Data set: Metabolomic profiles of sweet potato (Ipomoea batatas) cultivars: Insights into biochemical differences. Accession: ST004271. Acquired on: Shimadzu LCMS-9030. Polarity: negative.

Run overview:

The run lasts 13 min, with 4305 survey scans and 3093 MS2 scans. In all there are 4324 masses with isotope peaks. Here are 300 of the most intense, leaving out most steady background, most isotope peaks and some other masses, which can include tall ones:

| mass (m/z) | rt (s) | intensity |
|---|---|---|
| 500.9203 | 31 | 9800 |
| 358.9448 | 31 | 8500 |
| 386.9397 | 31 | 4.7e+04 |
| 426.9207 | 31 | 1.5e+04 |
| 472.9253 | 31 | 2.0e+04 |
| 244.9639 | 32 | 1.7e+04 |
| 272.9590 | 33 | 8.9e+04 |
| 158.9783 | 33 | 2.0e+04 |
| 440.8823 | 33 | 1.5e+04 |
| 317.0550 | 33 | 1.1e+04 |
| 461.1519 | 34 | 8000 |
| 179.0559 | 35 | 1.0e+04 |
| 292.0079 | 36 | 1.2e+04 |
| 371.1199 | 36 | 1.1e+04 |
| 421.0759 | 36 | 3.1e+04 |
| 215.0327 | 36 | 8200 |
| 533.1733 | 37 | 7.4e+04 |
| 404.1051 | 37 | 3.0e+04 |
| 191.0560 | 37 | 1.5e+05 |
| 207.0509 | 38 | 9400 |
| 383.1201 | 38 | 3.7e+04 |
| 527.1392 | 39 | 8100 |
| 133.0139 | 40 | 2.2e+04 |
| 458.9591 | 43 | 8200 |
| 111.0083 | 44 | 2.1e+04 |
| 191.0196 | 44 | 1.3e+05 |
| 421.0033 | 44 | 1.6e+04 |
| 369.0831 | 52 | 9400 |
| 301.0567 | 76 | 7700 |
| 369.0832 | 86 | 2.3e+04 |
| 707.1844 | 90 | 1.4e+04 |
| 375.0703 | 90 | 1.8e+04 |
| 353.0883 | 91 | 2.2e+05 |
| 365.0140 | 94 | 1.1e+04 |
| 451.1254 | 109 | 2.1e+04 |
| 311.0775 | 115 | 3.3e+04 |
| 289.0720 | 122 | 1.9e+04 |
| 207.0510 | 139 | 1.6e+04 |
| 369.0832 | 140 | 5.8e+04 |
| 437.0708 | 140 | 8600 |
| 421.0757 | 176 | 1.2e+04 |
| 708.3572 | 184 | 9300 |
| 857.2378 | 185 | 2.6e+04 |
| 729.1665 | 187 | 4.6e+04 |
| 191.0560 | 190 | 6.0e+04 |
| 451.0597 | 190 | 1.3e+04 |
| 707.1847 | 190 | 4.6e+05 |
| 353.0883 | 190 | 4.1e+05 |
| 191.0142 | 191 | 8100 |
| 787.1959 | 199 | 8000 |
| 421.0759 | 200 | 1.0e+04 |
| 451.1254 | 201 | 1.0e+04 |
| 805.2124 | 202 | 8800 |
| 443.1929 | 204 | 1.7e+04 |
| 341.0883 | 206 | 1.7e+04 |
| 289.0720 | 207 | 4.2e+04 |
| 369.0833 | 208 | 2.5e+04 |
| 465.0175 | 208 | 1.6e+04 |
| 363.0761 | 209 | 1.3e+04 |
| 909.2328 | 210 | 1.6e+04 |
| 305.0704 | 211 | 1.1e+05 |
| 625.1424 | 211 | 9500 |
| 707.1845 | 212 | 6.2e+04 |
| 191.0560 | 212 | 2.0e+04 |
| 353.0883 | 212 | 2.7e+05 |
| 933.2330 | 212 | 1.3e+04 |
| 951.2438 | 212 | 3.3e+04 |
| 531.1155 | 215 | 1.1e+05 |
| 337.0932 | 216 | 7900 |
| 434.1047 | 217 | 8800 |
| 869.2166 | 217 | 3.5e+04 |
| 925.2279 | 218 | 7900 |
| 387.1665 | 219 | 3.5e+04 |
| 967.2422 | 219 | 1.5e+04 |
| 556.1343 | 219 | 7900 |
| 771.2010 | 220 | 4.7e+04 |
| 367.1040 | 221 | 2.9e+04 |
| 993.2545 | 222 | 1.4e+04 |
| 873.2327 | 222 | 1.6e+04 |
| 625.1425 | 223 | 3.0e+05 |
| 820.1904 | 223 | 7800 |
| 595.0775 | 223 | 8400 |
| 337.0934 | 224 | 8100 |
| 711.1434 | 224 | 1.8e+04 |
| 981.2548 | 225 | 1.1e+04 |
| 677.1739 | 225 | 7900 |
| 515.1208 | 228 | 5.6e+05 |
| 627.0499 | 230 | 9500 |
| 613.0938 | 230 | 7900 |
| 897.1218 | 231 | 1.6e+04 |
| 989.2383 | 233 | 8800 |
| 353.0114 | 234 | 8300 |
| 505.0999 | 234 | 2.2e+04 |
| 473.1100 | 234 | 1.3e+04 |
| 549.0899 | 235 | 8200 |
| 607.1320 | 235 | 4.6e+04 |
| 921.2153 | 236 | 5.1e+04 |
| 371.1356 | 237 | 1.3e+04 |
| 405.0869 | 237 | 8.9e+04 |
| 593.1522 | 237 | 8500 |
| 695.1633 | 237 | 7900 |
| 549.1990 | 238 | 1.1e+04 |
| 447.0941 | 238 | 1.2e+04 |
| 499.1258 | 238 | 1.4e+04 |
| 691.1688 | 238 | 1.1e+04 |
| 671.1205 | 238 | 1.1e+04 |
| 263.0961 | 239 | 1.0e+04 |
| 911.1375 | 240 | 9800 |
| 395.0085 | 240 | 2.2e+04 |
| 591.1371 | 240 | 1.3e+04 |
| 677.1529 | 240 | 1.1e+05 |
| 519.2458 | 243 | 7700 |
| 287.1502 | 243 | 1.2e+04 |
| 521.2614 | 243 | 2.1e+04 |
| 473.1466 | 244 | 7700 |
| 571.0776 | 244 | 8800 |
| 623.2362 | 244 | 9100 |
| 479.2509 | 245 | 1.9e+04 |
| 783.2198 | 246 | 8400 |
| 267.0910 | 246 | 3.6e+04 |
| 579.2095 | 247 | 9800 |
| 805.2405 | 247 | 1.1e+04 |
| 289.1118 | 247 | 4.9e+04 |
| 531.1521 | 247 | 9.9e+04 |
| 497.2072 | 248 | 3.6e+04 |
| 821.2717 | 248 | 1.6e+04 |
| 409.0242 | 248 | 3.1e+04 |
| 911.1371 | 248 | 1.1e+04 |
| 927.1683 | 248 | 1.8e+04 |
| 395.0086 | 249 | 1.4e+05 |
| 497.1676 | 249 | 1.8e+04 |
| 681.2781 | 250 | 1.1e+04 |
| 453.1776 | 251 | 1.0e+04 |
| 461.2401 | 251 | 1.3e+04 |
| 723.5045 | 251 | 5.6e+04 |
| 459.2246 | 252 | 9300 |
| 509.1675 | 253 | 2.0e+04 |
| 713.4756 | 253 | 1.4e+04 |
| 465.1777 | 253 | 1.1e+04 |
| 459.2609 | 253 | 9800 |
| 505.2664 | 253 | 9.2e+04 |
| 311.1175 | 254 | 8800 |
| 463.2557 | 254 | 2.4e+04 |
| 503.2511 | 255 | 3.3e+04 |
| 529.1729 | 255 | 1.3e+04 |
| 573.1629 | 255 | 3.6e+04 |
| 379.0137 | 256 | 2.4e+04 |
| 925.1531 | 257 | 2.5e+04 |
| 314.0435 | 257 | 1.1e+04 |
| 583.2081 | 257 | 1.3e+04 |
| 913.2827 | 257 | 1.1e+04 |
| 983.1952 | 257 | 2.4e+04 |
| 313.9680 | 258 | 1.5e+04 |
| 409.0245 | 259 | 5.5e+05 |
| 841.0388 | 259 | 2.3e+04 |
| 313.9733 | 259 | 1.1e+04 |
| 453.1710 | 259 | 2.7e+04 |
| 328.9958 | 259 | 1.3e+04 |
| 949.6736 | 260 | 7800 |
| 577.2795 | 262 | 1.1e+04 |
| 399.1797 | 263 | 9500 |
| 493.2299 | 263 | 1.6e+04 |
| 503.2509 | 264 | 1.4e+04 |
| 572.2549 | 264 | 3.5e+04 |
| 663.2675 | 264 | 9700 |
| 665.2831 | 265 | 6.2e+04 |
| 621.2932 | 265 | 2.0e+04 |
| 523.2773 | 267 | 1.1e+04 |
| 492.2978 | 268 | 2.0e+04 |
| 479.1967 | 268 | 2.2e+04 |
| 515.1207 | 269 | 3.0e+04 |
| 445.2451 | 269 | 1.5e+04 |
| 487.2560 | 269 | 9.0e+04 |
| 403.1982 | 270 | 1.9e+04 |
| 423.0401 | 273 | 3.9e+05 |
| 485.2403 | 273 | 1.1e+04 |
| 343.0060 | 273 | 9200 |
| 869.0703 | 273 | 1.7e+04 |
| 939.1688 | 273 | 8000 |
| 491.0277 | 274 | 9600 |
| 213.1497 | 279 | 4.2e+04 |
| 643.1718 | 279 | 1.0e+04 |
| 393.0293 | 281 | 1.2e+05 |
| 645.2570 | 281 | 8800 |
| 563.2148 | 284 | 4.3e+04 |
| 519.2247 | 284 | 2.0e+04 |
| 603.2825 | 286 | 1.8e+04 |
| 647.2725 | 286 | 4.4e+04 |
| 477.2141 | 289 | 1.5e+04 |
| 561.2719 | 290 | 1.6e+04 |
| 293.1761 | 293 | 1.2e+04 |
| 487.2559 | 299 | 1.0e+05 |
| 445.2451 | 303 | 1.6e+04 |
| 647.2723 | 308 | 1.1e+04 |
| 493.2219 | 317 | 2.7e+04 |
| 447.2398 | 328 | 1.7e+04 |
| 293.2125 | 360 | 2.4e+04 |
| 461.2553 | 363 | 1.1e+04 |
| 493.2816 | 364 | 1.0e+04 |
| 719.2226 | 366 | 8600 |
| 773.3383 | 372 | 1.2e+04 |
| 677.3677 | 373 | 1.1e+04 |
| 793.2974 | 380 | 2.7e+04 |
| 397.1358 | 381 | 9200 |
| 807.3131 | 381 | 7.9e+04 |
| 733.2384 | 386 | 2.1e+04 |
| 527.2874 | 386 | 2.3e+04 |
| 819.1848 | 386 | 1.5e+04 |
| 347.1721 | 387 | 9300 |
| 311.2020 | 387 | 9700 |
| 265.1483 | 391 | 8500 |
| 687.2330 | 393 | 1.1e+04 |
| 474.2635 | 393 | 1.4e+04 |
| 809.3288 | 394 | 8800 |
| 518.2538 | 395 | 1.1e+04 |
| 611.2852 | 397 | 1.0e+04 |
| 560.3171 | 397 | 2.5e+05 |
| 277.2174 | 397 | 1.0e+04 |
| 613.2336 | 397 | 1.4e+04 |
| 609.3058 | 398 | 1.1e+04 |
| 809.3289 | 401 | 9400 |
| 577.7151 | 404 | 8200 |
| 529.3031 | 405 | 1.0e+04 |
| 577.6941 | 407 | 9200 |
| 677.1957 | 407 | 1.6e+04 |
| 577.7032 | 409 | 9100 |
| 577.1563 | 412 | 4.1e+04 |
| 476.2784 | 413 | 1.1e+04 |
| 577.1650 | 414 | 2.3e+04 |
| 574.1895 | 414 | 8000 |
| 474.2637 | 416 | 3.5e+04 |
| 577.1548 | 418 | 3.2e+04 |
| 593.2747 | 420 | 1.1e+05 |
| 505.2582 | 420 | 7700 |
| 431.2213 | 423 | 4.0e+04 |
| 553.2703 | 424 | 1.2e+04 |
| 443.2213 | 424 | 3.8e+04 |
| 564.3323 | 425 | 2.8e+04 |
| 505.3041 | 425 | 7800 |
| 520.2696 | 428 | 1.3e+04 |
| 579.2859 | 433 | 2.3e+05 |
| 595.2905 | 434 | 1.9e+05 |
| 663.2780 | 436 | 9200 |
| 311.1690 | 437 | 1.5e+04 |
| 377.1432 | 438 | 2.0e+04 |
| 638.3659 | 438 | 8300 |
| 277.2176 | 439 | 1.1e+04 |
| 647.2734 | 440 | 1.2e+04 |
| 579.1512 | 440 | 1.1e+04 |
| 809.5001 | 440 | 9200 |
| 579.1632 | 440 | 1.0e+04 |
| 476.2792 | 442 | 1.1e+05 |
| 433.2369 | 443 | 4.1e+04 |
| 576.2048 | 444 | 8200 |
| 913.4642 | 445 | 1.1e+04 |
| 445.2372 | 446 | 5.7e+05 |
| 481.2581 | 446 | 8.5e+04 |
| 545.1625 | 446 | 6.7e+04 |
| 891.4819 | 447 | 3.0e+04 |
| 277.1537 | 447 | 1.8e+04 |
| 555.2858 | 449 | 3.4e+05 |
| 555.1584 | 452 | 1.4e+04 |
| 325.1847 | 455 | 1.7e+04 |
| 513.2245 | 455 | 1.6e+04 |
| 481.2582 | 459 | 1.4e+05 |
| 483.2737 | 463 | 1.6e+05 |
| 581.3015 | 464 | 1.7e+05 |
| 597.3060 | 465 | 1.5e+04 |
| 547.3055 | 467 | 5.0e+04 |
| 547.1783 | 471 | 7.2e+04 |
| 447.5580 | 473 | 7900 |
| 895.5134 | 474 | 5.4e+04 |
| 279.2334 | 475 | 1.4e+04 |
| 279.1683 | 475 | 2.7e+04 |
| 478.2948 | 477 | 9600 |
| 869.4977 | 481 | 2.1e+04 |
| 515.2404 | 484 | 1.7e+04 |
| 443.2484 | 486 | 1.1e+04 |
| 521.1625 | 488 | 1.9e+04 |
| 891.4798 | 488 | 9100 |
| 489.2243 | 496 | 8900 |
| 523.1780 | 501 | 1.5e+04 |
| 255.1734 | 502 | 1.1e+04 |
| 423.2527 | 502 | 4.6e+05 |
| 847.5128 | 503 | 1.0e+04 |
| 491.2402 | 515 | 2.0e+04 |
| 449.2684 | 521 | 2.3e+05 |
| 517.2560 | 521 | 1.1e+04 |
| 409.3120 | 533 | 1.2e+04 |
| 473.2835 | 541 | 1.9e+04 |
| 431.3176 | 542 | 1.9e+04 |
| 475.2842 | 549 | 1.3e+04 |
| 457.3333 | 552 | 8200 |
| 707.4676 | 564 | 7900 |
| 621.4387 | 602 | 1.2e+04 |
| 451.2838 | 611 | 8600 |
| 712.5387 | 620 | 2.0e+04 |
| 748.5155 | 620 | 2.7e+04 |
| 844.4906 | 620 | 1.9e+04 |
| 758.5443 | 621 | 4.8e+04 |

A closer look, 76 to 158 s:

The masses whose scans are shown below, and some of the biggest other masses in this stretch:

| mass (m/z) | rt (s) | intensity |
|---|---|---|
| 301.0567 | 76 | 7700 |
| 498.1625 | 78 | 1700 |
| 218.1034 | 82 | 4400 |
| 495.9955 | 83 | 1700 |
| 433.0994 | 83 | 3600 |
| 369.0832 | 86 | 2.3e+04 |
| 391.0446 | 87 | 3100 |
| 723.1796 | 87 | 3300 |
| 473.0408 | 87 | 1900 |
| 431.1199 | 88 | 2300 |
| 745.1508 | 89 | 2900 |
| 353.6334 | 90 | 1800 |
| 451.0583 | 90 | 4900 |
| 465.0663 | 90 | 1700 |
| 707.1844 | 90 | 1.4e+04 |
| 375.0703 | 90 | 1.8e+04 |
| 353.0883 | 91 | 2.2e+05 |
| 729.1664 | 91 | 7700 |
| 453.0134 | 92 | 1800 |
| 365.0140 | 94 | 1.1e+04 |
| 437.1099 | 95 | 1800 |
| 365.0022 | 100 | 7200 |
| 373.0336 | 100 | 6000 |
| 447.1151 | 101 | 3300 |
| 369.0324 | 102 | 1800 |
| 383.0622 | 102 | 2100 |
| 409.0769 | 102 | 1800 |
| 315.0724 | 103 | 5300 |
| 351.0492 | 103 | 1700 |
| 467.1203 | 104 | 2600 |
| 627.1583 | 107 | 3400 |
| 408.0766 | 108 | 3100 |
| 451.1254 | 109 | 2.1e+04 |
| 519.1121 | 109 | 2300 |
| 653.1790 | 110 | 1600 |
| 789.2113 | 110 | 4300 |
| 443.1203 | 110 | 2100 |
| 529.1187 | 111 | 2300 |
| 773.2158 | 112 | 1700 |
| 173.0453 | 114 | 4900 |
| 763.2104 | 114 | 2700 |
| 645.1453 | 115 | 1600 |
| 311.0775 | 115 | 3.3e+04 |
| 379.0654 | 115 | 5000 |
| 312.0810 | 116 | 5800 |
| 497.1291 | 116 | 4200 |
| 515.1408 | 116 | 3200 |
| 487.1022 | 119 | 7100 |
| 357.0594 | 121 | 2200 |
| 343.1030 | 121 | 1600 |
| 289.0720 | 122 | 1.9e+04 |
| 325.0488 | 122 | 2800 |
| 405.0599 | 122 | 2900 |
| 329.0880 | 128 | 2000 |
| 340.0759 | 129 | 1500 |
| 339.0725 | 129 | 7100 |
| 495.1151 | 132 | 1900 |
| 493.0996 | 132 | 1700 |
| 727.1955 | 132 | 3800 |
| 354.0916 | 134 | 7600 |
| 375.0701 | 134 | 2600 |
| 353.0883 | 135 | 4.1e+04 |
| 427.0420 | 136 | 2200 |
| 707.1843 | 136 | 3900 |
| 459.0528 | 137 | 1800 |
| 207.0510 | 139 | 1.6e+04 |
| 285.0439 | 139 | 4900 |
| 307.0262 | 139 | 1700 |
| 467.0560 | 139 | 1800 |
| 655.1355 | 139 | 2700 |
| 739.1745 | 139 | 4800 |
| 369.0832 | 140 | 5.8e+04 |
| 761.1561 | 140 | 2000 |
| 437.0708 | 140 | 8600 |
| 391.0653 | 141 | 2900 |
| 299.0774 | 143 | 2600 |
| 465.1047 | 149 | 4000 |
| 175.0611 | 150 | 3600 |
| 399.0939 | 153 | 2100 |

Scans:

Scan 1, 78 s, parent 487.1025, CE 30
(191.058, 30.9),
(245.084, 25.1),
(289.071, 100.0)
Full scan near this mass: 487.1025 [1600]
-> [M+Cl]- of C21H24O11; a weak lead is Catechin 7-O-glucopyranoside, OCC1OC(Oc2cc(O)c3c(c2)OC(c2ccc(O)c(O)c2)C(O)C3)C(O)C(O)C1O or something close to it. Estimated probability 0.52. Likely class: Flavonoids. Another ion of the same compound would help confirm this.
Fragment ions: 289.071 = C15H13O6-

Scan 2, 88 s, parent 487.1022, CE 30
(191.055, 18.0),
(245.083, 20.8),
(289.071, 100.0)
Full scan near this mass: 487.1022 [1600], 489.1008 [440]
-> [M+Cl]- of C21H24O11; a weak lead is Catechin 7-O-glucopyranoside, OCC1OC(Oc2cc(O)c3c(c2)OC(c2ccc(O)c(O)c2)C(O)C3)C(O)C(O)C1O or something close to it. Another ion of the same compound would help confirm this. Estimated probability 0.52.
Fragment ions: 191.055 = C7H11O6-; 289.071 = C15H13O6-

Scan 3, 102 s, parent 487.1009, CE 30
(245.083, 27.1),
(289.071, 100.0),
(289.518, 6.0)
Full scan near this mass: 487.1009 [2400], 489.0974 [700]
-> C21H24ClO11-; most likely C21H24O11 as [M+Cl]-. No structure assigned. Estimated probability 0.81.
Fragment ions: 289.071 = C15H13O6-

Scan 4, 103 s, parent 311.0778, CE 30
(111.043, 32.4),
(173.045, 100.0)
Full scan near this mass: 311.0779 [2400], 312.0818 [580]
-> C14H15O8-; most likely C14H16O8 as [M-H]-. No structure assigned. A better scan would help confirm this. Estimated probability 0.81.
Ranked candidates for C14H16O8 [M-H]-: 38% O=C(OC1CC(O)(C(=O)O)CC(O)C1O)c1ccc(O)cc1; 5% O=C(OC1CC(C(=O)O)C(O)C(O)C1O)c1ccccc1O; 3% O=C(OC1CC(O)(C(=O)O)CC(O)C1O)c1ccccc1O (in silico); 54% other
Fragment ions: 173.045 = C7H9O5-

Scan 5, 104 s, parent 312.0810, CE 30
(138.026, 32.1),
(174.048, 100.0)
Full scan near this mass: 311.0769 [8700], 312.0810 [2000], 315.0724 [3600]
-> Ion formula probably C14H15O8-. What was isolated is the M+1 isotope of that ion.

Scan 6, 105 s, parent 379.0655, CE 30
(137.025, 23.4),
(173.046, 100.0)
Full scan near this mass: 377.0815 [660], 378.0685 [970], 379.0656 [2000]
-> Comes out with scan 4, and the two masses fit one molecule, C14H16O8, as [M-H]- there and [M-H+HCOONa]- here. That would make the ion C15H16NaO10-.
Fragment ions: 137.025 = C7H5O3-; 173.046 = C7H9O5-

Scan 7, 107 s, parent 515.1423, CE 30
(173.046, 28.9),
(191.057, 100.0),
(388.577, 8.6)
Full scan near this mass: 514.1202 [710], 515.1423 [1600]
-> Ion formula probably C22H27O14-. A better scan would help confirm this.

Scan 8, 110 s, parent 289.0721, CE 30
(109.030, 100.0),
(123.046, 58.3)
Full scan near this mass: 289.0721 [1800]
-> [M-H]- of C15H14O6; best candidate, uncertain: epicatechin, Oc1cc(O)c2c(c1)OC(c1ccc(O)c(O)c1)C(O)C2. A better scan would help confirm this. Estimated probability 0.51.
Ranked candidates for C15H14O6 [M-H]-: 51% epicatechin, Oc1cc(O)c2c(c1)OC(c1ccc(O)c(O)c1)C(O)C2; 4% Oc1cc(O)c(CC2OC2c2ccc(O)c(O)c2)c(O)c1; 45% other
Fragment ions: 109.030 = C6H5O2-; 123.046 = C7H7O2-

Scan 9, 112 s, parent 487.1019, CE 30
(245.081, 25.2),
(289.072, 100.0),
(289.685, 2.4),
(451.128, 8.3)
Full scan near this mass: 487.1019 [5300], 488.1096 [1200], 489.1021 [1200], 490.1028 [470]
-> C21H24ClO11-; most likely C21H24O11 as [M+Cl]-. No structure assigned. Estimated probability 0.81.
Fragment ions: 245.081 = C14H13O4-; 289.072 = C15H13O6-

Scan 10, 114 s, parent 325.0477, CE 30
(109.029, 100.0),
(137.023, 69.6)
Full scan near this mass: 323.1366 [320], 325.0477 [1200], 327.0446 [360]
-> Appears at about the same time as scan 8, and the two masses fit one molecule, C15H14O6, as [M-H]- there and [M+Cl]- here. [M+Cl]- of C15H14O6; best candidate, uncertain: epicatechin, Oc1cc(O)c2c(c1)OC(c1ccc(O)c(O)c1)C(O)C2. A better scan would help confirm this. Estimated probability 0.53.
Ranked candidates for C15H14O6 [M+Cl]-: 53% epicatechin, Oc1cc(O)c2c(c1)OC(c1ccc(O)c(O)c1)C(O)C2; 47% other
Fragment ions: 109.029 = C6H5O2-

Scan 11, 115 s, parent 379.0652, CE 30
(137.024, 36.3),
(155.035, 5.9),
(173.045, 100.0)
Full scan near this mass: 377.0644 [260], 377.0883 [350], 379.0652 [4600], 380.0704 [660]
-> This mass peaks at the same time as that of scan 4, and the two masses fit one molecule, C14H16O8, as [M-H]- there and [M-H+HCOONa]- here. The ion is then C15H16NaO10-.
Fragment ions: 137.024 = C7H5O3-; 155.035 = C7H7O4-; 173.045 = C7H9O5-

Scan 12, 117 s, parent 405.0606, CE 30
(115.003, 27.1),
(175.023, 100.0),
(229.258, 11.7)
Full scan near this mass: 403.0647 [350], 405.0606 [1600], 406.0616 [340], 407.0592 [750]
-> Ion formula probably C16H18ClO10-. Another ion of the same compound would help confirm this.

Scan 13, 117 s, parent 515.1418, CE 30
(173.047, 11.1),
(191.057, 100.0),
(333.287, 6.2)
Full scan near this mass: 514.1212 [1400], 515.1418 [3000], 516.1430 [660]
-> Ion formula C22H27O14-; adduct and structure open. A better scan would help confirm this.

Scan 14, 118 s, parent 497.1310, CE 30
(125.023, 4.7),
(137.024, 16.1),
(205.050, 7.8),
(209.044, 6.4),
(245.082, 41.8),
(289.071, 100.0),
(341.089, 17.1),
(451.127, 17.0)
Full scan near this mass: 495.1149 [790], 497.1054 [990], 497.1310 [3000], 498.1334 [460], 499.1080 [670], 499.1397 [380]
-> This mass peaks at the same time as that of scan 1, and the two masses fit one molecule, C21H24O11, as [M+Cl]- there and [M+HCOO]- here. That would make the ion C22H25O13-.
Fragment ions: 125.023 = C6H5O3-; 137.024 = C7H5O3-; 205.050 = C11H9O4-; 245.082 = C14H13O4-; 289.071 = C15H13O6-

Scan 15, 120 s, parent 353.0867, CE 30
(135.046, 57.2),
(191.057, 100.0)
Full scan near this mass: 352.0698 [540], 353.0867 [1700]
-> Ion formula probably C16H17O9-. A better scan would help confirm this.

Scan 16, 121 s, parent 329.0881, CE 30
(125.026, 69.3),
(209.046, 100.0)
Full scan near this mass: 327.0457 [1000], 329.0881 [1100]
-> C14H17O9-; most likely C14H18O9 as [M-H]-. No structure assigned. A better scan would help confirm this. Estimated probability 0.84.
Ranked candidates for C14H18O9 [M-H]-: 21% Myrciaphenone A, CC(=O)c1c(O)cc(O)cc1OC1OC(CO)C(O)C(O)C1O; 3% Phloracetophenone 4'-O-glucoside, CC(=O)c1c(O)cc(OC2OC(CO)C(O)C(O)C2O)cc1O; 76% other
Fragment ions: 209.046 = C10H9O5-

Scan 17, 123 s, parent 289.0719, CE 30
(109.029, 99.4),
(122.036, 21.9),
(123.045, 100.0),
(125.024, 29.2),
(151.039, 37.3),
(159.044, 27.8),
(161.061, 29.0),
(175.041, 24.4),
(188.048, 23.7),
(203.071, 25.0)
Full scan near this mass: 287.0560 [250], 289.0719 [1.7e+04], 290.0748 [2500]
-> Likely epicatechin, Oc1cc(O)c2c(c1)OC(c1ccc(O)c(O)c1)C(O)C2 or a close isomer (C15H14O6, [M-H]-). Estimated probability 0.84.
Ranked candidates for C15H14O6 [M-H]-: 32% epicatechin, Oc1cc(O)c2c(c1)OC(c1ccc(O)c(O)c1)C(O)C2; 5% Oc1cc(O)c(CC2OC2c2ccc(O)c(O)c2)c(O)c1; 63% other
Fragment ions: 109.029 = C6H5O2-; 122.036 = C7H6O2-•; 123.045 = C7H7O2-; 125.024 = C6H5O3-; 151.039 = C8H7O3-; 159.044 = C10H7O2-; 161.061 = C10H9O2-; 175.041 = C10H7O3-; 188.048 = C11H8O3-•; 203.071 = C12H11O3- loss of C3H2O3

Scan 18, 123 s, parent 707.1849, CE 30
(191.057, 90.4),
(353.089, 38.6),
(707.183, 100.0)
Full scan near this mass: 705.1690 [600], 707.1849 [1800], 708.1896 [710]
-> Ion formula probably C32H35O18-. A better scan would help confirm this.

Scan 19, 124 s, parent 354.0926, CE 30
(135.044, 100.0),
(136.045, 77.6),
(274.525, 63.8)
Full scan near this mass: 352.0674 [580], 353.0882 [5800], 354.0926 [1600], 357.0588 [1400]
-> Ion formula C16H17O9-; adduct and structure open. What was isolated is the M+1 isotope of that ion.

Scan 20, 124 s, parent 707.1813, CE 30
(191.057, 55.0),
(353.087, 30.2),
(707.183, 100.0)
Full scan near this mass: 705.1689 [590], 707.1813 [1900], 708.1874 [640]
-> Ion formula C32H35O18-; adduct and structure open. Estimated probability 1.00. Likely class: Organooxygen compounds.
Fragment ions: 191.057 = C7H11O6-; 353.087 = C16H17O9-; 707.183 = precursor

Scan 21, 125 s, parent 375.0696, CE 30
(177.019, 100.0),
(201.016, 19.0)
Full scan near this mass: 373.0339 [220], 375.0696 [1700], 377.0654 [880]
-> [M+Na-2H]- of C16H18O9; best candidate, uncertain: Cryptochlorogenic acid, O=C(C=Cc1ccc(O)c(O)c1)OC1C(O)CC(O)(C(=O)O)CC1O. Estimated probability 0.51. Likely class: Organooxygen compounds. Another ion of the same compound would help confirm this.
Fragment ions: 177.019 = C9H5O4-; 201.016 = C9H6NaO4-

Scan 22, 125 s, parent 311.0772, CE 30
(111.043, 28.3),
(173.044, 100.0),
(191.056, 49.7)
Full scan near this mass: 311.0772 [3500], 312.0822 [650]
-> Ion formula C14H15O8-; adduct and structure open. A better scan would help confirm this.

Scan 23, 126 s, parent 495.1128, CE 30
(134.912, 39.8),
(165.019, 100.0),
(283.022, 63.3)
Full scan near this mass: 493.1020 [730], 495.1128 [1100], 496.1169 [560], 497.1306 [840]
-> Ion formula probably C22H23O13-. A better scan would help confirm this. Much of the strong signal is not assigned to this ion.

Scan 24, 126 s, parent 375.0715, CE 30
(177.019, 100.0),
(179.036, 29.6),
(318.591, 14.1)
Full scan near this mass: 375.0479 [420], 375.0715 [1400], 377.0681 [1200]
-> [M+Na-2H]- of C16H18O9; a weak lead is Cryptochlorogenic acid, O=C(C=Cc1ccc(O)c(O)c1)OC1C(O)CC(O)(C(=O)O)CC1O or something close to it. Another ion of the same compound would help confirm this. Estimated probability 0.59.
Fragment ions: 177.019 = C9H5O4-

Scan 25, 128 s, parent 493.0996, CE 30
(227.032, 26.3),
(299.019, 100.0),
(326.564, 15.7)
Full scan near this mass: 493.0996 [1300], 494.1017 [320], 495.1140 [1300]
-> Ion formula C22H21O13-; adduct and structure open. A better scan would help confirm this. Estimated probability 0.93.

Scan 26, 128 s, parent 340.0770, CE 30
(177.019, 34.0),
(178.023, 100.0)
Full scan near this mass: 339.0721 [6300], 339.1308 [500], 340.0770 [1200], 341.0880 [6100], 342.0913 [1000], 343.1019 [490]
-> Ion formula probably C15H15O9-. What was isolated is the M+1 isotope of that ion.

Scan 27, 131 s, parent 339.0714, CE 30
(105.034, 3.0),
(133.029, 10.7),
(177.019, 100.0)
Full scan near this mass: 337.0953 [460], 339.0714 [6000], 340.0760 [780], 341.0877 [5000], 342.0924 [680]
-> [M-H]- of C15H16O9; a weak lead is Esculin, O=c1ccc2cc(OC3OC(CO)C(O)C(O)C3O)c(O)cc2o1 or something close to it. Estimated probability 0.52. Likely class: Coumarins and derivatives.
Fragment ions: 133.029 = C8H5O2-; 177.019 = C9H5O4-

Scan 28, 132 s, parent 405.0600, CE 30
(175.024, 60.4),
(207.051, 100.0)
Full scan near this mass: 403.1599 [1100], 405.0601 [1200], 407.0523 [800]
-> Ion formula probably C16H18ClO10-. Another ion of the same compound would help confirm this. Estimated probability 0.85.
Fragment ions: 175.024 = C6H7O6-; 207.051 = C7H11O7-

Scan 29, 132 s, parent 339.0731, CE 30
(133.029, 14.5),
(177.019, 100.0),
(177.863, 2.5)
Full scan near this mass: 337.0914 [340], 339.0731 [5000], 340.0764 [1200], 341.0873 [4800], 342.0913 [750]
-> [M-H]- of C15H16O9; a weak lead is Esculin, O=c1ccc2cc(OC3OC(CO)C(O)C(O)C3O)c(O)cc2o1 or something close to it. Estimated probability 0.52.
Fragment ions: 133.029 = C8H5O2-; 177.019 = C9H5O4-

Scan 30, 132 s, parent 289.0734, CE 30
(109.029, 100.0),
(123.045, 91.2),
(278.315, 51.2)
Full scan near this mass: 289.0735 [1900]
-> C15H13O6-; most likely C15H14O6 as [M-H]-. No structure assigned. A better scan would help confirm this. Estimated probability 0.90.
Ranked candidates for C15H14O6 [M-H]-: 29% epicatechin, Oc1cc(O)c2c(c1)OC(c1ccc(O)c(O)c1)C(O)C2; 5% 3`,4,4`,5,7-Pentahydroxyflavan, Oc1cc(O)c2c(c1)OC(c1ccc(O)c(O)c1)CC2O; 66% other
Fragment ions: 109.029 = C6H5O2-; 123.045 = C7H7O2-

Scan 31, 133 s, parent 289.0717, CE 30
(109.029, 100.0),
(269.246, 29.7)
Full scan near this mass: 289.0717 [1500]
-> C15H13O6-; most likely C15H14O6 as [M-H]-. No structure assigned. A better scan would help confirm this. Estimated probability 0.92.
Ranked candidates for C15H14O6 [M-H]-: 29% epicatechin, Oc1cc(O)c2c(c1)OC(c1ccc(O)c(O)c1)C(O)C2; 5% 3`,4,4`,5,7-Pentahydroxyflavan, Oc1cc(O)c2c(c1)OC(c1ccc(O)c(O)c1)CC2O; 66% other
Fragment ions: 109.029 = C6H5O2-

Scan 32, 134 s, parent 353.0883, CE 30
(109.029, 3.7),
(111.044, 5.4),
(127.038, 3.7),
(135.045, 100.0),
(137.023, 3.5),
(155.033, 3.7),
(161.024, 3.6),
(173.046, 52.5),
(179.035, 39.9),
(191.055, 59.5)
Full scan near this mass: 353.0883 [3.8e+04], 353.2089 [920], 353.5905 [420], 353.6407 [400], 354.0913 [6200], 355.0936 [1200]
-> Ion formula C16H17O9-; adduct and structure open. Estimated probability 1.00.
Fragment ions: 111.044 = C6H7O2-; 135.045 = C8H7O2-; 173.046 = C7H9O5-; 179.035 = C9H7O4-; 191.055 = C7H11O6-

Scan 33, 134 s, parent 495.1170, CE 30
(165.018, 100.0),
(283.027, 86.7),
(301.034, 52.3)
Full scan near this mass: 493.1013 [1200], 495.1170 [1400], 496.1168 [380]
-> Ion formula probably C22H23O13-. A better scan would help confirm this.

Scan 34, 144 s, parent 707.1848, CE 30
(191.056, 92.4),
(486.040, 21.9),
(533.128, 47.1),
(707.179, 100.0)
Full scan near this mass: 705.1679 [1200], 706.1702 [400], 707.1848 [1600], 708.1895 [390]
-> This mass peaks at the same time as that of scan 21, and together they fit one molecule, C16H18O9, as [M+Na-2H]- there and [2M-H]- here. The ion is then C32H35O18-.
Ranked candidates for C32H36O18 [M-H]-: 31% O=C(OC1CC(O)(C(=O)O)CC(O)C1O)C1C(C(=O)OC2CC(O)(C(=O)O)CC(O)C2O)C(c2ccc(O)c(O)c2)C1c1ccc(O)c(O)c1; 69% other
Fragment ions: 191.056 = C7H11O6-; 533.128 = C25H25O13-; 707.179 = precursor

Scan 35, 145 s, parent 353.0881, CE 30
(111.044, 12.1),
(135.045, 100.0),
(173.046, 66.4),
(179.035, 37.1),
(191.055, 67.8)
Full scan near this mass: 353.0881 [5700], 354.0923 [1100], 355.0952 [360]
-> Ion formula C16H17O9-; adduct and structure open. Estimated probability 1.00. Likely class: Cinnamic acids and derivatives.
Fragment ions: 135.045 = C8H7O2-; 173.046 = C7H9O5-; 179.035 = C9H7O4-; 191.055 = C7H11O6-

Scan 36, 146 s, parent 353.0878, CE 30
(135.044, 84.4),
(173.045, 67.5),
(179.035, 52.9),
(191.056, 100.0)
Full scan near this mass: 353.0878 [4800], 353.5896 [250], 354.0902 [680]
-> Ion formula C16H17O9-; adduct and structure open. Estimated probability 1.00.
Fragment ions: 135.044 = C8H7O2-; 173.045 = C7H9O5-; 179.035 = C9H7O4-; 191.056 = C7H11O6-

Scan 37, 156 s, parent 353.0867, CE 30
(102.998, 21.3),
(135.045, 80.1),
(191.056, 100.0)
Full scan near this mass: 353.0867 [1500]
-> [M-H]- of C16H18O9; best candidate, uncertain: Chlorogenic Acid, O=C(C=Cc1ccc(O)c(O)c1)OC1CC(O)(C(=O)O)CC(O)C1O. A better scan would help confirm this. Estimated probability 0.68.
Ranked candidates for C16H18O9 [M-H]-: 68% Chlorogenic Acid, O=C(C=Cc1ccc(O)c(O)c1)OC1CC(O)(C(=O)O)CC(O)C1O; 3% Cryptochlorogenic acid, O=C(C=Cc1ccc(O)c(O)c1)OC1C(O)CC(O)(C(=O)O)CC1O; 29% other
Fragment ions: 135.045 = C8H7O2-; 191.056 = C7H11O6-

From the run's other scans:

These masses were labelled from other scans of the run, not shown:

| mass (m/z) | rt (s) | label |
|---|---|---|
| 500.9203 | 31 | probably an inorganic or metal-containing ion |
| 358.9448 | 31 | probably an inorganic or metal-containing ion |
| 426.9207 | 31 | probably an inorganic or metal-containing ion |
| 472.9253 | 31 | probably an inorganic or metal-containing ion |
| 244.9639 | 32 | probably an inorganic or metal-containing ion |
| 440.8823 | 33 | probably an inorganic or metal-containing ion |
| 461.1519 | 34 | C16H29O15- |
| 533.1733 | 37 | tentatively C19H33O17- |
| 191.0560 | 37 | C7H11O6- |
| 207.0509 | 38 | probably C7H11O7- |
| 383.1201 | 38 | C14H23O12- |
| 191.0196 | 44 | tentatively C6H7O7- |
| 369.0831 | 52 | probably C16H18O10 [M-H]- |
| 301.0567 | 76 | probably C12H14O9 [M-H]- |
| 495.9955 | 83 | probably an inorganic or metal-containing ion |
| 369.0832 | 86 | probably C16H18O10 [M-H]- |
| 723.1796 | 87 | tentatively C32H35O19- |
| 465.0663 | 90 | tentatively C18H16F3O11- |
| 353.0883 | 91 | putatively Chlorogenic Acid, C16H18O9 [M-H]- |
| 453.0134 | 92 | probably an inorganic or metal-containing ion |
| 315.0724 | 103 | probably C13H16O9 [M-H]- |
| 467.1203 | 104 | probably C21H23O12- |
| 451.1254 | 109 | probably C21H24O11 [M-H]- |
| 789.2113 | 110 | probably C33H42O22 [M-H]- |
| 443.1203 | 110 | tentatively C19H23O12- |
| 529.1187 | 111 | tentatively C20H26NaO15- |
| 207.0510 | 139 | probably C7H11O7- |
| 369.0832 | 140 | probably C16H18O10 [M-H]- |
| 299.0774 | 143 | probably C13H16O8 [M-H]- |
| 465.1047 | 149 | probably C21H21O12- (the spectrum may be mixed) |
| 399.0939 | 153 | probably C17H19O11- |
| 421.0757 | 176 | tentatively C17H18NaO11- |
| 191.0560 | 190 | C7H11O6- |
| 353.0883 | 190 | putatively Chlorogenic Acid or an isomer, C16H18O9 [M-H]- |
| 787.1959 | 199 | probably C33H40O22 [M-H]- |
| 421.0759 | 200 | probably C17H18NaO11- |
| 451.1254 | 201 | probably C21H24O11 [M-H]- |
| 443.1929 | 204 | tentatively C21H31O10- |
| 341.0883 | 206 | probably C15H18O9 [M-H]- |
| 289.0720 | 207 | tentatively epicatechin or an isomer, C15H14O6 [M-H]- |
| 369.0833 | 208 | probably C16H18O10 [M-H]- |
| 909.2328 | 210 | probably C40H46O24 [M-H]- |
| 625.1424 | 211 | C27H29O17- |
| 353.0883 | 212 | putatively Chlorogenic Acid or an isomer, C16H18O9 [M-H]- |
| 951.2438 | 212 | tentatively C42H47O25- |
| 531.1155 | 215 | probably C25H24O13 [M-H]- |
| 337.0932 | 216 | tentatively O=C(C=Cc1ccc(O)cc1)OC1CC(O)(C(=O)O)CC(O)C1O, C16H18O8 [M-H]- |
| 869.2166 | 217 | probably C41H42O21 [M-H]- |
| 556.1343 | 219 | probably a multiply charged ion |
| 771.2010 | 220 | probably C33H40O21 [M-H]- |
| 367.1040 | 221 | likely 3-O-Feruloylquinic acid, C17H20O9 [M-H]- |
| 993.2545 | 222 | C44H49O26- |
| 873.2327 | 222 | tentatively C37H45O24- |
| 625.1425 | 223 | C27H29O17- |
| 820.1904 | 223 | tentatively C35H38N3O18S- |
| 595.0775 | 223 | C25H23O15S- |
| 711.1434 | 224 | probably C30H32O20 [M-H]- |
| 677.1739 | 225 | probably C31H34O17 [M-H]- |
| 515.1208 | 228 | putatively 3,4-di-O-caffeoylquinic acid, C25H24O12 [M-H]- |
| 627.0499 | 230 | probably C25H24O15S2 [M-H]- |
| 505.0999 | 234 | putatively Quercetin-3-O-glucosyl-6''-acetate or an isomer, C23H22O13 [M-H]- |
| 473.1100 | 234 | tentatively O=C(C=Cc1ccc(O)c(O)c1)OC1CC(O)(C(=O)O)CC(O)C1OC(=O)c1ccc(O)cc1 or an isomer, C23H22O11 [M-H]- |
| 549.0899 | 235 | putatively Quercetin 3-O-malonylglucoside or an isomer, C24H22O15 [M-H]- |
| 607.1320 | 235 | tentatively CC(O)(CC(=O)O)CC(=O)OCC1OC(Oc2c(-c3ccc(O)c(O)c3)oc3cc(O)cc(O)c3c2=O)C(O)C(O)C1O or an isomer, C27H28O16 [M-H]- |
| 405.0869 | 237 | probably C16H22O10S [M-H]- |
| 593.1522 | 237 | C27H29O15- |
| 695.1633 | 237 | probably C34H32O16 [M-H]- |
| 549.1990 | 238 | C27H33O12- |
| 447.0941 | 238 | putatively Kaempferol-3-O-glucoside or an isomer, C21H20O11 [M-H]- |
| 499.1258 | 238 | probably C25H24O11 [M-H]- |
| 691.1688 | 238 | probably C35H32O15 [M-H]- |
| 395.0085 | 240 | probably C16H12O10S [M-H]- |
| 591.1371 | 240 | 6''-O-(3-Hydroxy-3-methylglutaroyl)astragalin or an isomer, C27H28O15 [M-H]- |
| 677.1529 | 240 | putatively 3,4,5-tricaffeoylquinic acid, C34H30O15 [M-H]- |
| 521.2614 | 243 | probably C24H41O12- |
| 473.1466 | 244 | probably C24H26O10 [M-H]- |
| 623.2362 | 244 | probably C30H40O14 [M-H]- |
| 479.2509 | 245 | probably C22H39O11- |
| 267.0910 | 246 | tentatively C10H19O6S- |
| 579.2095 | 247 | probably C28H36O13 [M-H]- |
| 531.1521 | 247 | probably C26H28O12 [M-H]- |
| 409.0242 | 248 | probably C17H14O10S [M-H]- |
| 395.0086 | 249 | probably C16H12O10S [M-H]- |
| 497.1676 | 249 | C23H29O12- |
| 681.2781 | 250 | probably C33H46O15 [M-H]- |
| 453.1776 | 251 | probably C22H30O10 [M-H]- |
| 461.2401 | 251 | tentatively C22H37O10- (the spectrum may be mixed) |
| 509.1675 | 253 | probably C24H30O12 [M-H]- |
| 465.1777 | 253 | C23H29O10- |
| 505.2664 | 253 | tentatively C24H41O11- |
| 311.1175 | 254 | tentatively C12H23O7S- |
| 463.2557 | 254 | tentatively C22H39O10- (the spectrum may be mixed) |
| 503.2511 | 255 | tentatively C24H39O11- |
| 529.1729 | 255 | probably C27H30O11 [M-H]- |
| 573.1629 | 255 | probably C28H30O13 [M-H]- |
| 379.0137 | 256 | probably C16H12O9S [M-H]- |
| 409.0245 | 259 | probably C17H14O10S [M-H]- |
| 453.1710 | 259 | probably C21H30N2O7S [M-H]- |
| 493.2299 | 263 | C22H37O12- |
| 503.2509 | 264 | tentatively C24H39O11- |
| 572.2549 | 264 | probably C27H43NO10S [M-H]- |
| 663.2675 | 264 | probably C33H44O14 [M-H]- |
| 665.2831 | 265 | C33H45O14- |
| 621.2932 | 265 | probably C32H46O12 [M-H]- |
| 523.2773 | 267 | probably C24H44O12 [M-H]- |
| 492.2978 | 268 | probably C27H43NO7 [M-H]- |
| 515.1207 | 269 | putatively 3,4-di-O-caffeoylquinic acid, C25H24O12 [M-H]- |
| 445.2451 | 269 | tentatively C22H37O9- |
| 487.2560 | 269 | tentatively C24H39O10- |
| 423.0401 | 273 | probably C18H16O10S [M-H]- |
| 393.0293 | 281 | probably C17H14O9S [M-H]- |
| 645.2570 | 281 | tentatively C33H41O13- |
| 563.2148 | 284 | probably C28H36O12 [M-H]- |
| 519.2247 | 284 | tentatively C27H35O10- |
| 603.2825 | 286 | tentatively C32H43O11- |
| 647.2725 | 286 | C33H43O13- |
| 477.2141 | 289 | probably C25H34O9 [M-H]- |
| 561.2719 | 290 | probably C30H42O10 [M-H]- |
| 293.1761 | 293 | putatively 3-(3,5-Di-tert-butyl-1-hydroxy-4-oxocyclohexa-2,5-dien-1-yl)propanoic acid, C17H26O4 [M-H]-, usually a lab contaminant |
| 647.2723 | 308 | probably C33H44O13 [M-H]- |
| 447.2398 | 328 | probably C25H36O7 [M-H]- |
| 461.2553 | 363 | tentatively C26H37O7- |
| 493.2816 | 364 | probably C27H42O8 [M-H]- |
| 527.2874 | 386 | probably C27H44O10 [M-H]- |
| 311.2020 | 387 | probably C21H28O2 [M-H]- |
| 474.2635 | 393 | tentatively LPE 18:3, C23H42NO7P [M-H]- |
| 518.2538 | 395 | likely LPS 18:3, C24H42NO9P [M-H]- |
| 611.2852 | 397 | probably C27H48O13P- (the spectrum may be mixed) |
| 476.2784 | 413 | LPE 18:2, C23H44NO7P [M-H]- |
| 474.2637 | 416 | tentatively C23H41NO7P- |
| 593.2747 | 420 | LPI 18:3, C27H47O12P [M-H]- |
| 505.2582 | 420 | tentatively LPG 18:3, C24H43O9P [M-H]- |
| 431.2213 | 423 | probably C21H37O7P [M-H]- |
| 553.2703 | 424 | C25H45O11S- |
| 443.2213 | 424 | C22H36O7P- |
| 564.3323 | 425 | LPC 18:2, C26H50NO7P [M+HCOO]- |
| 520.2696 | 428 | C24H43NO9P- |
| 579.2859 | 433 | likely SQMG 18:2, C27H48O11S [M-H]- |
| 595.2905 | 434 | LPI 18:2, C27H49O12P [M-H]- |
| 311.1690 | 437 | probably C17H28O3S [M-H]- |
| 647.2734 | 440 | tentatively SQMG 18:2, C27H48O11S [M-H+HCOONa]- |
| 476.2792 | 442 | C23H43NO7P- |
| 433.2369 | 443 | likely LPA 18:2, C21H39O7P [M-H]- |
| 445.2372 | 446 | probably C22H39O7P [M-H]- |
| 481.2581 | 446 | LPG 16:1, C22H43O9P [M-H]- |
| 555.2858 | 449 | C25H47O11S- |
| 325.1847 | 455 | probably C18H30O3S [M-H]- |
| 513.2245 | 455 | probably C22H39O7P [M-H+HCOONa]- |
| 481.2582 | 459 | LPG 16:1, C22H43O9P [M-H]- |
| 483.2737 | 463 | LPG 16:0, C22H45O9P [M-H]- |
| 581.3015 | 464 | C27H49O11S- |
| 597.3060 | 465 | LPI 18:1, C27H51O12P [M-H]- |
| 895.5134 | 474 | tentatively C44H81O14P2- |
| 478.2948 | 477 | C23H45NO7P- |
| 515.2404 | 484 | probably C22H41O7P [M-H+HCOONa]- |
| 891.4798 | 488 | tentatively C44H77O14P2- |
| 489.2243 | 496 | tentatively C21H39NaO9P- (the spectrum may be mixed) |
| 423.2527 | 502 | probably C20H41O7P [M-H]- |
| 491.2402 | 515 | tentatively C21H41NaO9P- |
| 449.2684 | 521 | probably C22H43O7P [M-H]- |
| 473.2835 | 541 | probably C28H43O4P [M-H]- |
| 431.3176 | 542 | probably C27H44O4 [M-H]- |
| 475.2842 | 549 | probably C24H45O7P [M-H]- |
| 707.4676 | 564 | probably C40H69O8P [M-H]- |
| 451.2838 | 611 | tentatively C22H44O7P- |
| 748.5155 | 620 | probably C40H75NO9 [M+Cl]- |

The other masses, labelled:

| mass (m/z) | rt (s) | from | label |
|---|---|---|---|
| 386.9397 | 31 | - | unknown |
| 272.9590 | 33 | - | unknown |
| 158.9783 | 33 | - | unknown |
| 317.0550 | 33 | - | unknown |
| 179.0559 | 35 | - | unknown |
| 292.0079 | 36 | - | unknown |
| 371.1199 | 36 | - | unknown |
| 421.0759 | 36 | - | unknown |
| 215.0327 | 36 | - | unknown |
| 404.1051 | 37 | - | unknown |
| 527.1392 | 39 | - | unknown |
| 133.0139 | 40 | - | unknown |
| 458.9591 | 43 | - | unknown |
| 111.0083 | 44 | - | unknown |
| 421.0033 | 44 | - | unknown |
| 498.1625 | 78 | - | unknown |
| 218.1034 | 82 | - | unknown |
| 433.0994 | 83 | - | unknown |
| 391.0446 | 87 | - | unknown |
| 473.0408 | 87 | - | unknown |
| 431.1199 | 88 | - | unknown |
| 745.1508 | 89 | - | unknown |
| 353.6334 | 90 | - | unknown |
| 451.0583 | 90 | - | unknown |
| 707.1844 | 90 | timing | probably [2M-H]- of the molecule that gives 353.0883 (putatively Chlorogenic Acid) |
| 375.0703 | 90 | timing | probably [M+Na-2H]- of the molecule that gives 353.0883 (putatively Chlorogenic Acid) |
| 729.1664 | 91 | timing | probably [2M+Na-2H]- of the molecule that gives 353.0883 (putatively Chlorogenic Acid) |
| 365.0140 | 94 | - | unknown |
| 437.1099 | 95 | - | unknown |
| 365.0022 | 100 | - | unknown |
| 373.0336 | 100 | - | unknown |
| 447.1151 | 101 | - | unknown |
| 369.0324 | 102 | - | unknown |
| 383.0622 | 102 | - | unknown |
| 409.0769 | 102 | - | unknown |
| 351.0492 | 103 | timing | probably [M+Cl]- of the molecule that gives 315.0724 (C13H16O9) |
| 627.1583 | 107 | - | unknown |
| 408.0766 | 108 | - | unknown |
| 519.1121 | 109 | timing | probably [M-H+HCOONa]- of the molecule that gives 451.1254 (C21H24O11) |
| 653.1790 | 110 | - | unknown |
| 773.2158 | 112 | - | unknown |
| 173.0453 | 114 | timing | probably an in-source fragment of the molecule that gives 311.0775 (C14H16O8) |
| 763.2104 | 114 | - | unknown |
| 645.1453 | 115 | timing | probably [2M+Na-2H]- of the molecule that gives 311.0775 (C14H16O8) |
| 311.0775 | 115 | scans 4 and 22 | probably C14H16O8 [M-H]- |
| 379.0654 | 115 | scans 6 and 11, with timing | probably [M-H+HCOONa]- of the molecule that gives 311.0775 (C14H16O8) |
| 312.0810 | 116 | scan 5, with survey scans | probably an isotope peak of 311.0775 |
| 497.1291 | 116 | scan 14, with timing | probably [M+HCOO]- of the molecule that gives 487.1022 (tentatively Catechin 7-O-glucopyranoside or an isomer) |
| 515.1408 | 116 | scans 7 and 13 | tentatively C22H27O14- |
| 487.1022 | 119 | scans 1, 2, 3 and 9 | tentatively Catechin 7-O-glucopyranoside or an isomer, C21H24O11 [M+Cl]- |
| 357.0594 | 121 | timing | probably [M-H+HCOONa]- of the molecule that gives 289.0720 (likely epicatechin or an isomer) |
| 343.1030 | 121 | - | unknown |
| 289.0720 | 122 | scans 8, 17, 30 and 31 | likely epicatechin or an isomer, C15H14O6 [M-H]- |
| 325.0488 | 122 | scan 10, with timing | probably [M+Cl]- of the molecule that gives 289.0720 (likely epicatechin or an isomer) |
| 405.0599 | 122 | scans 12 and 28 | tentatively C16H18ClO10- |
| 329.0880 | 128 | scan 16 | probably C14H18O9 [M-H]- |
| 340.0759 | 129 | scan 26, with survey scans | probably an isotope peak of 339.0725 |
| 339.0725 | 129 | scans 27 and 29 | tentatively Esculin or an isomer, C15H16O9 [M-H]- |
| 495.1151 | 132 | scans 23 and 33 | tentatively C22H23O13- (the spectrum may be mixed) |
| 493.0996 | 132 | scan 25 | probably C22H21O13- |
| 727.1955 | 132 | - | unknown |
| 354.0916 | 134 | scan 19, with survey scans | probably an isotope peak of 353.0883 |
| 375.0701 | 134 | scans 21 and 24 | tentatively Cryptochlorogenic acid, C16H18O9 [M+Na-2H]- |
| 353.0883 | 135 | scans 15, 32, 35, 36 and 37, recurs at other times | tentatively Chlorogenic Acid, C16H18O9 [M-H]- (perhaps background, or a peak's tail) |
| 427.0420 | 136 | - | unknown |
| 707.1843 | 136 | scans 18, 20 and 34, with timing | probably [2M-H]- of the molecule that gives 375.0701 (tentatively Cryptochlorogenic acid) |
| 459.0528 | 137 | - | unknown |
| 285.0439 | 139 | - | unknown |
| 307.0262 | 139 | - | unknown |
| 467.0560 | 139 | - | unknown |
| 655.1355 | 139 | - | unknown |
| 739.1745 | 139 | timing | probably [2M-H]- of the molecule that gives 369.0832 (C16H18O10) |
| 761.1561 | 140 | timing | probably [2M+Na-2H]- of the molecule that gives 369.0832 (C16H18O10) |
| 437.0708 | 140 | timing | probably [M-H+HCOONa]- of the molecule that gives 369.0832 (C16H18O10) |
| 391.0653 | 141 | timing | probably [M+Na-2H]- of the molecule that gives 369.0832 (C16H18O10) |
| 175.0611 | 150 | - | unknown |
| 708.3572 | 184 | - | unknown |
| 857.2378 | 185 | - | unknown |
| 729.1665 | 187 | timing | probably [2M+Na-2H]- of the molecule that gives 353.0883 (putatively Chlorogenic Acid or an isomer) |
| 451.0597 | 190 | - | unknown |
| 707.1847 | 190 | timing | probably [2M-H]- of the molecule that gives 353.0883 (putatively Chlorogenic Acid or an isomer) |
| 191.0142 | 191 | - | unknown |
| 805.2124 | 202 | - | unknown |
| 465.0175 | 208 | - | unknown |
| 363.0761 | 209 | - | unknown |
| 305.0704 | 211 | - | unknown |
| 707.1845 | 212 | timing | probably [2M-H]- of the molecule that gives 353.0883 (putatively Chlorogenic Acid or an isomer) |
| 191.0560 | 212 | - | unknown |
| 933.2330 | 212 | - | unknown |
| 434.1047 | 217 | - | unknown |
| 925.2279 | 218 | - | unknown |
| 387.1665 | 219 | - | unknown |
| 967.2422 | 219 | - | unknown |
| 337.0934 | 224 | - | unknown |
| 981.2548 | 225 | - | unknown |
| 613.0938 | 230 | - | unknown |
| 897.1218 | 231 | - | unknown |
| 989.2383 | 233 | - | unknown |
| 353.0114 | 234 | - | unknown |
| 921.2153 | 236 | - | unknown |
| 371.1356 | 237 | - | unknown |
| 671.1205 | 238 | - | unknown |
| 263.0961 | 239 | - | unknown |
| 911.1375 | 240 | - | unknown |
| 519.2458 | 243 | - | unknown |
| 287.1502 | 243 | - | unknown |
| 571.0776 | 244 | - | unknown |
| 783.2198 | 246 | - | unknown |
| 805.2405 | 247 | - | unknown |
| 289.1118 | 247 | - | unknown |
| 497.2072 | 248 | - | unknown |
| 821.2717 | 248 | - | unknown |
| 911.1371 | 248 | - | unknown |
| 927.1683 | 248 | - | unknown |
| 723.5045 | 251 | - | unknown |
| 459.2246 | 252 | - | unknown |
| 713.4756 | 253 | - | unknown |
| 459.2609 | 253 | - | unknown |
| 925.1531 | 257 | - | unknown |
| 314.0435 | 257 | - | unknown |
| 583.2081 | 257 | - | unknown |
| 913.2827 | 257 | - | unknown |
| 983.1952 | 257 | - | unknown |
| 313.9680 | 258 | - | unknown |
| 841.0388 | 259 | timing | probably [2M+Na-2H]- of the molecule that gives 409.0245 (C17H14O10S) |
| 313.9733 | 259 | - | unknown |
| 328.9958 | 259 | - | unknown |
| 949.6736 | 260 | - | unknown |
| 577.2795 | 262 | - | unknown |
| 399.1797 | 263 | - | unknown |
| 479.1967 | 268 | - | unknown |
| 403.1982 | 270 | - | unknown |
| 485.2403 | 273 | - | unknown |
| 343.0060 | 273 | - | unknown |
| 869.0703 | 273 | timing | probably [2M+Na-2H]- of the molecule that gives 423.0401 (C18H16O10S) |
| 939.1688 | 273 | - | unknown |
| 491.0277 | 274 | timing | probably [M-H+HCOONa]- of the molecule that gives 423.0401 (C18H16O10S) |
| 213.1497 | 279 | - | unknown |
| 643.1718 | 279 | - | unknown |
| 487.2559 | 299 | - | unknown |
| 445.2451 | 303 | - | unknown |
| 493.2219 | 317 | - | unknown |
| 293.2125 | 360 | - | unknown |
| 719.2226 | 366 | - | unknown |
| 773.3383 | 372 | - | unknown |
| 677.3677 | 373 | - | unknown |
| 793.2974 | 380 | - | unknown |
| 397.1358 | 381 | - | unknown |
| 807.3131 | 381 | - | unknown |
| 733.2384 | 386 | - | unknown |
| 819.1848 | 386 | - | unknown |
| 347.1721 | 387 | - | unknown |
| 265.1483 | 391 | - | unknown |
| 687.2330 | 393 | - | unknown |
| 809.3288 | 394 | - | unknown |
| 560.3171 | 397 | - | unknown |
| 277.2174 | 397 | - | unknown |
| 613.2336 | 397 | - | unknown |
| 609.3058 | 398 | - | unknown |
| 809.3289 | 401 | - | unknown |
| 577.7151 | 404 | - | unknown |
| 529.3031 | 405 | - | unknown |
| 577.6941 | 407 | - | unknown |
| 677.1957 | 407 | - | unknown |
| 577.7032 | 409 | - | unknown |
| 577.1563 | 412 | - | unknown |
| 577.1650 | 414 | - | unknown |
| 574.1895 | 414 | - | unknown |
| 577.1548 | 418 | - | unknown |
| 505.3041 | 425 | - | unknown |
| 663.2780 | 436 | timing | probably [M-H+HCOONa]- of the molecule that gives 595.2905 (LPI 18:2) |
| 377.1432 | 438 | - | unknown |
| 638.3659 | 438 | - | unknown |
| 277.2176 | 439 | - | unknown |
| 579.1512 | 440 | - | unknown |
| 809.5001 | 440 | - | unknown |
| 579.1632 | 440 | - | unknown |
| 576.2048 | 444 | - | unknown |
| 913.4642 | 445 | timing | probably [2M+Na-2H]- of the molecule that gives 445.2372 (C22H39O7P) |
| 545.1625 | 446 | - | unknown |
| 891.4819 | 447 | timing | probably [2M-H]- of the molecule that gives 445.2372 (C22H39O7P) |
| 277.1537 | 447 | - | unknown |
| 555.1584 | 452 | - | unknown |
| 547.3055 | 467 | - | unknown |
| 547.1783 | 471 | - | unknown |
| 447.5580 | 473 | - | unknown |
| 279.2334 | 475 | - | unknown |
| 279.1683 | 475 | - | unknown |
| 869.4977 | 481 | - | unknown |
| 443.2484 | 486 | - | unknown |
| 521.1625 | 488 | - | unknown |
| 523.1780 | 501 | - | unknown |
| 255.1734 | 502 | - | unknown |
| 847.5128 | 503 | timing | probably [2M-H]- of the molecule that gives 423.2527 (C20H41O7P) |
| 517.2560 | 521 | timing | probably [M-H+HCOONa]- of the molecule that gives 449.2684 (C22H43O7P) |
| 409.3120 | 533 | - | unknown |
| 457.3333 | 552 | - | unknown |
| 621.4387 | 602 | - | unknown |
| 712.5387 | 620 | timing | probably [M-H]- of the molecule that gives 748.5155 (C40H75NO9) |
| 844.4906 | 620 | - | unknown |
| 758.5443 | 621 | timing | probably [M+HCOO]- of the molecule that gives 748.5155 (C40H75NO9) |

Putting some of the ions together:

- At 91 s, 4 masses probably come from one molecule, putatively Chlorogenic Acid (C16H18O9): 353.0883 [M-H]-, 375.0703 [M+Na-2H]-, 707.1844 [2M-H]- and 729.1664 [2M+Na-2H]-.
- At 103 s, 2 masses probably come from one molecule, C13H16O9: 315.0724 [M-H]- and 351.0492 [M+Cl]-.
- At 109 s, 2 masses probably come from one molecule, C21H24O11: 451.1254 [M-H]- and 519.1121 [M-H+HCOONa]-.
- At 115 s, 4 masses probably come from one molecule, C14H16O8: 311.0775 [M-H]-, 379.0654 [M-H+HCOONa]-, 645.1453 [2M+Na-2H]- and 173.0453 fragment.
- At 119 s, 2 masses probably come from one molecule, tentatively Catechin 7-O-glucopyranoside or an isomer (C21H24O11): 487.1022 [M+Cl]- and 497.1291 [M+HCOO]-.
- At 122 s, 3 masses probably come from one molecule, likely epicatechin or an isomer (C15H14O6): 289.0720 [M-H]-, 325.0488 [M+Cl]- and 357.0594 [M-H+HCOONa]-.
- At 134 s, 2 masses probably come from one molecule, tentatively Cryptochlorogenic acid (C16H18O9): 375.0701 [M+Na-2H]- and 707.1843 [2M-H]-.
- At 140 s, 5 masses probably come from one molecule, C16H18O10: 369.0832 [M-H]-, 391.0653 [M+Na-2H]-, 437.0708 [M-H+HCOONa]-, 739.1745 [2M-H]- and 761.1561 [2M+Na-2H]-.
- At 190 s, 3 masses probably come from one molecule, putatively Chlorogenic Acid or an isomer (C16H18O9): 353.0883 [M-H]-, 707.1847 [2M-H]- and 729.1665 [2M+Na-2H]-.
- At 212 s, 2 masses probably come from one molecule, putatively Chlorogenic Acid or an isomer (C16H18O9): 353.0883 [M-H]- and 707.1845 [2M-H]-.
- At 259 s, 2 masses probably come from one molecule, C17H14O10S: 409.0245 [M-H]- and 841.0388 [2M+Na-2H]-.
- At 273 s, 3 masses probably come from one molecule, C18H16O10S: 423.0401 [M-H]-, 491.0277 [M-H+HCOONa]- and 869.0703 [2M+Na-2H]-.
- At 434 s, 2 masses probably come from one molecule, LPI 18:2 (C27H49O12P): 595.2905 [M-H]- and 663.2780 [M-H+HCOONa]-.
- At 446 s, 3 masses probably come from one molecule, C22H39O7P: 445.2372 [M-H]-, 891.4819 [2M-H]- and 913.4642 [2M+Na-2H]-.
- At 502 s, 2 masses probably come from one molecule, C20H41O7P: 423.2527 [M-H]- and 847.5128 [2M-H]-.
- At 521 s, 2 masses probably come from one molecule, C22H43O7P: 449.2684 [M-H]- and 517.2560 [M-H+HCOONa]-.
- At 620 s, 3 masses probably come from one molecule, C40H75NO9: 748.5155 [M+Cl]-, 712.5387 [M-H]- and 758.5443 [M+HCOO]-.